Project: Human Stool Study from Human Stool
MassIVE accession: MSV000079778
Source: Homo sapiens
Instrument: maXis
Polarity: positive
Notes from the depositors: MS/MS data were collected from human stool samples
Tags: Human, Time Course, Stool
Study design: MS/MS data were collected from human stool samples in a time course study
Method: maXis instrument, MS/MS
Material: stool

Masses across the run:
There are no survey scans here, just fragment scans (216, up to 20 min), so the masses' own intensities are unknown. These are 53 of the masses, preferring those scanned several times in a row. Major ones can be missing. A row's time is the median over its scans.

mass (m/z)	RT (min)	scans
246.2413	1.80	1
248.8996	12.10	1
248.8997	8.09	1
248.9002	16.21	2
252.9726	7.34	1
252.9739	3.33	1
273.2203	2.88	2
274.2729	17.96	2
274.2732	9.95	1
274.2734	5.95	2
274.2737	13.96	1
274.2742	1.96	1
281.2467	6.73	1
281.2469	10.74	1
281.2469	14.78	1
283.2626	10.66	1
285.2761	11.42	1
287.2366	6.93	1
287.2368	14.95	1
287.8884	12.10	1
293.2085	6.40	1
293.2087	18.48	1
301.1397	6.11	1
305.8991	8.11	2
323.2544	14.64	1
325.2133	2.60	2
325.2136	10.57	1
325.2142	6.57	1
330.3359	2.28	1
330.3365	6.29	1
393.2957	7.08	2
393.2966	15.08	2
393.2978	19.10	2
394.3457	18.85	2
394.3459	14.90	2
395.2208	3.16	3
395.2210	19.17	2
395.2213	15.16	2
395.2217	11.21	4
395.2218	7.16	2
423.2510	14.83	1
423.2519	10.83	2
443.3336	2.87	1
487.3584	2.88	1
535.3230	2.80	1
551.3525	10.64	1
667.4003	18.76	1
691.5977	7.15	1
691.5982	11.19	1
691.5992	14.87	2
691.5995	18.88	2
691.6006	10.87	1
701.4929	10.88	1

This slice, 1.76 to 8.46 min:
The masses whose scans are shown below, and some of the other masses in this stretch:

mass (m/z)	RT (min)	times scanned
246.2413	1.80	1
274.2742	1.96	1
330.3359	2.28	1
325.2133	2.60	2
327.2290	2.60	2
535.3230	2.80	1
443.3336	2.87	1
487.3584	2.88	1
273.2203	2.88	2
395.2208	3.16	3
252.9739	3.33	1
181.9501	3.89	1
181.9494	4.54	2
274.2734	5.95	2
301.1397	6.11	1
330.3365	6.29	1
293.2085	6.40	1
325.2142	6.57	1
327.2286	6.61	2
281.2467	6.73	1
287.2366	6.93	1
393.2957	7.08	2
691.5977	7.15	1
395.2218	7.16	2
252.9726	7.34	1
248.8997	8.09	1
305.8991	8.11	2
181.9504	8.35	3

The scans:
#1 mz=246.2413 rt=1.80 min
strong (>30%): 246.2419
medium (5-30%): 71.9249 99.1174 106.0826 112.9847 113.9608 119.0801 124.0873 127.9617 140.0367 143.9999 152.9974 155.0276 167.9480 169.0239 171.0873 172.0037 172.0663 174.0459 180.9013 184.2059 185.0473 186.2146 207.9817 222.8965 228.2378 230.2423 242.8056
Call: Ion formula probably C14H32NO2+. A better scan would help confirm this. Some main peaks are unassigned, so the spectrum may be mixed.

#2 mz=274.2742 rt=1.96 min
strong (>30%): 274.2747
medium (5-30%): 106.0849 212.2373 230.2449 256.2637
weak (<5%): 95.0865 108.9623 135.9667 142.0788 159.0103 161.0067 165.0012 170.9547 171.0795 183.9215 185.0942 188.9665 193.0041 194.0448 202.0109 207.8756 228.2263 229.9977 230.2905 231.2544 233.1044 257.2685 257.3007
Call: C16H36NO2+; most likely C16H35NO2 as [M+H]+. No structure assigned. (p = 0.80).
Peaks: m/z 95.0865 C7H11+; m/z 106.0849 C4H12NO2+; m/z 212.2373 C14H30N+ (C2H6O2 lost); m/z 256.2637 C16H34NO+ (H2O lost); m/z 274.2747 precursor
Candidates, with the chance of each: Palmitic acid, CCCCCCCCCCCCCCCC(=O)O as [M+NH4]+ 0.10; Lauryldiethanolamine, CCCCCCCCCCCCN(CCO)CCO as [M+H]+ 0.05; other 0.85

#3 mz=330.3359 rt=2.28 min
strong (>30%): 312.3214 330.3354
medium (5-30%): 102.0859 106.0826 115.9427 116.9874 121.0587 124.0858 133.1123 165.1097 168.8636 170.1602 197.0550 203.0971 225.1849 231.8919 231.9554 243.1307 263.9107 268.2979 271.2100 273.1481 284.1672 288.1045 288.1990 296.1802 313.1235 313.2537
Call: Ion formula probably C20H44NO2+. A better scan would help confirm this.

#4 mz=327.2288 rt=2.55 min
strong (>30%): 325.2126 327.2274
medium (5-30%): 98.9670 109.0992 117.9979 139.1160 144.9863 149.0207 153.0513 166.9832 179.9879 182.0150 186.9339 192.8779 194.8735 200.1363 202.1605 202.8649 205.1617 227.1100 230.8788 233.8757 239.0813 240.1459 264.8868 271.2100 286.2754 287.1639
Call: Ion formula probably C20H32NaO2+. This ion alone may not settle the call.

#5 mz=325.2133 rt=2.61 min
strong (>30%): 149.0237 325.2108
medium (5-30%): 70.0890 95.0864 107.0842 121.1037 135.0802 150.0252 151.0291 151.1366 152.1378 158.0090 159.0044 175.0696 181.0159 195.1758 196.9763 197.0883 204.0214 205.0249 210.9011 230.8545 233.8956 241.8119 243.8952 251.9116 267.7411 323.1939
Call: Composition C20H30NaO2+; not identified further. This ion alone may not settle the call. Some main peaks are unassigned, so the spectrum may be mixed.

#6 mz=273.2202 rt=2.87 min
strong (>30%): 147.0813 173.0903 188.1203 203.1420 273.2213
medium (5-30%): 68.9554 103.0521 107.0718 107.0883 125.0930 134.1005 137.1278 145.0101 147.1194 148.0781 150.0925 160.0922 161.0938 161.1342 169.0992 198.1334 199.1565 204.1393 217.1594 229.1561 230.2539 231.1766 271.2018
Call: Ion formula probably C19H29O+. Some main peaks are unassigned, so the spectrum may be mixed.

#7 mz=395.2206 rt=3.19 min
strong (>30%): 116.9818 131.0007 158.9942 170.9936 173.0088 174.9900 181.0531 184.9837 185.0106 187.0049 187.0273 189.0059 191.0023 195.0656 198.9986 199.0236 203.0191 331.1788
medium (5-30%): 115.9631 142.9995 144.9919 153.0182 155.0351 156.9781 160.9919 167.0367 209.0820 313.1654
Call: Reads as metal adduct ion. A better scan would help confirm this. (p = 0.51)

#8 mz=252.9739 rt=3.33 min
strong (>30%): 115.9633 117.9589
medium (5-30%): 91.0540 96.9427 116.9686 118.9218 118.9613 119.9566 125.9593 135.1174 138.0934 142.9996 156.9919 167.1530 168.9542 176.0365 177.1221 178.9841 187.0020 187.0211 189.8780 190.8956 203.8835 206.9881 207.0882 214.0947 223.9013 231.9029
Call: Formula candidates: C9H5N2O3S2+ 0.09. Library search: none.

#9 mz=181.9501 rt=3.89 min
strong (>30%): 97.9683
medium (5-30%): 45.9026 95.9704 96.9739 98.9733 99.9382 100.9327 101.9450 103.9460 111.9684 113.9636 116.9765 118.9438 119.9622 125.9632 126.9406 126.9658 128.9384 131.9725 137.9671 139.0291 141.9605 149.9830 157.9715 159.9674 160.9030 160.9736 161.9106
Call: Reads as inorganic or metal-containing ion. A better scan would help confirm this. (p = 0.78)

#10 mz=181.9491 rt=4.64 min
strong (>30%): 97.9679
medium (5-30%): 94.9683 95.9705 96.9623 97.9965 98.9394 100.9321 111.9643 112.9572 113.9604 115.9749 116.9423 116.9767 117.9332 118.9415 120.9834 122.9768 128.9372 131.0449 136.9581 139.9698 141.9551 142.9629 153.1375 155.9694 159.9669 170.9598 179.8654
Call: Reads as inorganic or metal-containing ion. A better scan would help confirm this. (p = 0.77)

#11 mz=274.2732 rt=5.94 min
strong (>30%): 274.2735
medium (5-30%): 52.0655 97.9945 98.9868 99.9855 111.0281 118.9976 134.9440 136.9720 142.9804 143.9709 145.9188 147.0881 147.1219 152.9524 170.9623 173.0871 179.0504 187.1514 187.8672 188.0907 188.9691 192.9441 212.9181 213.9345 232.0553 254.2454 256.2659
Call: Ion formula probably C16H36NO2+.

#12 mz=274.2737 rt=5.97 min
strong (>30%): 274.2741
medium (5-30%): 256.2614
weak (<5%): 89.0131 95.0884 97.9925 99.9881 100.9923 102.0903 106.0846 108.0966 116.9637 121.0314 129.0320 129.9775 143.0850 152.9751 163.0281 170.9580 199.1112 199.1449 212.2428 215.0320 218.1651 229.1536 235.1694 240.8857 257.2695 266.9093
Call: Ion formula probably C16H36NO2+.

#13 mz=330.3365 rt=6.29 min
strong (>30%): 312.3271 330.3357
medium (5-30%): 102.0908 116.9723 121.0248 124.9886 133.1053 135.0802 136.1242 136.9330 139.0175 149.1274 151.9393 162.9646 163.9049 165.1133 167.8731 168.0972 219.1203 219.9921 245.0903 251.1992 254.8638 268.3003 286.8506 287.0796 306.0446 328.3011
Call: Ion formula probably C20H44NO2+.

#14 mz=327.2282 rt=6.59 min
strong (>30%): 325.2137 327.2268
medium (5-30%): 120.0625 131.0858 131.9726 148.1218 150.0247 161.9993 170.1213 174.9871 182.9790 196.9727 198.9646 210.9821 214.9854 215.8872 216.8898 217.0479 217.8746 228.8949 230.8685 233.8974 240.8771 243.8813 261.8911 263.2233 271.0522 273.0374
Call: Ion formula probably C20H32NaO2+. This ion alone may not settle the call. Some main peaks are unassigned, so the spectrum may be mixed.

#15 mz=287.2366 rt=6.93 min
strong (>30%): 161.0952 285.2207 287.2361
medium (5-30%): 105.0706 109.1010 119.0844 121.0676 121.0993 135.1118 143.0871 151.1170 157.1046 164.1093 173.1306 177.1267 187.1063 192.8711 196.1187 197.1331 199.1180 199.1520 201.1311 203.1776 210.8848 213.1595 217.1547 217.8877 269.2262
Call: Composition C20H31O+; not identified further.

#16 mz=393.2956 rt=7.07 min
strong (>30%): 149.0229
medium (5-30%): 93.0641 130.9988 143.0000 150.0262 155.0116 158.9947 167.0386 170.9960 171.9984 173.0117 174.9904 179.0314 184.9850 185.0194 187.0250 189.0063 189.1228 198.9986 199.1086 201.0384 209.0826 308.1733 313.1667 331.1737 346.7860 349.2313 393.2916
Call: Ion formula probably C22H42NaO4+. A better scan would help confirm this. Some main peaks are unassigned, so the spectrum may be mixed.

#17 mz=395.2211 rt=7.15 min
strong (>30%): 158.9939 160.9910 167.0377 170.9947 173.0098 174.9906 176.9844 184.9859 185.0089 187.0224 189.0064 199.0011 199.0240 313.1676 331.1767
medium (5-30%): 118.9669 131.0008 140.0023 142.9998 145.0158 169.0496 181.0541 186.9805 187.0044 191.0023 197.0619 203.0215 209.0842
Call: Reads as metal adduct ion. A better scan would help confirm this. (p = 0.57)

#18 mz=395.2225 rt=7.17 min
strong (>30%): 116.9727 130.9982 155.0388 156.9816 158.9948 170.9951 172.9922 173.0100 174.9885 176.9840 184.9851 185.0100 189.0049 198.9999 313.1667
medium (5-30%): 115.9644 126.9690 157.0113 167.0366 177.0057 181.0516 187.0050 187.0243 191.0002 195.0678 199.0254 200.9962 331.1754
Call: Reads as metal adduct ion. A better scan would help confirm this. (p = 0.56)

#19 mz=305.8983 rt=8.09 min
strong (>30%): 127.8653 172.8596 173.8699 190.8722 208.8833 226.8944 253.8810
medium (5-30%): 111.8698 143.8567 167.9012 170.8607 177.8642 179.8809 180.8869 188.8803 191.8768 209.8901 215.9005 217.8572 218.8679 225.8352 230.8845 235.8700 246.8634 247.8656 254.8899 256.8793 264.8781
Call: Reads as inorganic or metal-containing ion. (p = 0.80)

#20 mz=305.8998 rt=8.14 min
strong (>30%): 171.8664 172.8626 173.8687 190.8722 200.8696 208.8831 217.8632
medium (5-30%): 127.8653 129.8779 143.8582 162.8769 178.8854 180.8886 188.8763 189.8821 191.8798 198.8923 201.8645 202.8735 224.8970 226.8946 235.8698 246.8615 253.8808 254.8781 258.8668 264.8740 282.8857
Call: Reads as inorganic or metal-containing ion. (p = 0.80)

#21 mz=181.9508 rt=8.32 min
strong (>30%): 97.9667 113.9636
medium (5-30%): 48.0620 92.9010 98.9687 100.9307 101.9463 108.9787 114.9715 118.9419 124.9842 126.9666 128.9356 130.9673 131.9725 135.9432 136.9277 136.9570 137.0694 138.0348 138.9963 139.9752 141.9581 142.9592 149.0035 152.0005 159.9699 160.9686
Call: Reads as inorganic or metal-containing ion. (p = 0.80)

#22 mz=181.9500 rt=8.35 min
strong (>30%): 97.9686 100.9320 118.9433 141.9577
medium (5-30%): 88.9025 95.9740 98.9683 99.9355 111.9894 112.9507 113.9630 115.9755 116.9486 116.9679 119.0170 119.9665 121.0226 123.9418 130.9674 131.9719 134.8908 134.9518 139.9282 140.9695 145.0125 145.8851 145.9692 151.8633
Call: Reads as inorganic or metal-containing ion. A better scan would help confirm this. (p = 0.78)

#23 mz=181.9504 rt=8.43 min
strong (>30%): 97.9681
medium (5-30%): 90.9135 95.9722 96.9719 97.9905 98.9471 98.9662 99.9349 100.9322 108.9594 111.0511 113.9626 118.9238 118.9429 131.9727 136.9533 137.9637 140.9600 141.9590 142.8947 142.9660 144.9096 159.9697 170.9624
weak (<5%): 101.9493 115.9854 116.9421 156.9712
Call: Reads as inorganic or metal-containing ion. (p = 0.80)

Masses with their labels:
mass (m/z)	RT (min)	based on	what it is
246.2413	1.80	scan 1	tentatively C14H32NO2+ (the spectrum may be mixed)
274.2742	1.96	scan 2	probably C16H35NO2 [M+H]+
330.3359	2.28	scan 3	tentatively C20H44NO2+
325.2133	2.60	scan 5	probably C20H30NaO2+ (the spectrum may be mixed)
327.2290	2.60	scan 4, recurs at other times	tentatively C20H32NaO2+ (perhaps background, or a peak's tail)
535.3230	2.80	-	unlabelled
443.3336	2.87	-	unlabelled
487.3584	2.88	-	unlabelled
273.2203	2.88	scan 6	tentatively C19H29O+ (the spectrum may be mixed)
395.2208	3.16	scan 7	probably a metal adduct ion
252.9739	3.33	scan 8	unlabelled
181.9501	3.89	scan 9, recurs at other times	probably an inorganic or metal-containing ion (perhaps background, or a peak's tail)
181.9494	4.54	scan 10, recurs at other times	probably an inorganic or metal-containing ion (perhaps background, or a peak's tail)
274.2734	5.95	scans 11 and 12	tentatively C16H36NO2+
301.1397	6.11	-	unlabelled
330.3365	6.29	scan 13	tentatively C20H44NO2+
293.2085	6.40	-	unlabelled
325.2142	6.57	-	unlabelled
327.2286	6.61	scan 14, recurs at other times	tentatively C20H32NaO2+ (the spectrum may be mixed) (perhaps background, or a peak's tail)
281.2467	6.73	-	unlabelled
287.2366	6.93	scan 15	probably C20H31O+
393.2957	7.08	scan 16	tentatively C22H42NaO4+ (the spectrum may be mixed)
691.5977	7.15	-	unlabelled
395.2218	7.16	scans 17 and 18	probably a metal adduct ion
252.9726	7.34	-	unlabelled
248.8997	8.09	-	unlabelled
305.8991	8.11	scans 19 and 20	probably an inorganic or metal-containing ion
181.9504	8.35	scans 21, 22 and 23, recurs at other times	probably an inorganic or metal-containing ion (perhaps background, or a peak's tail)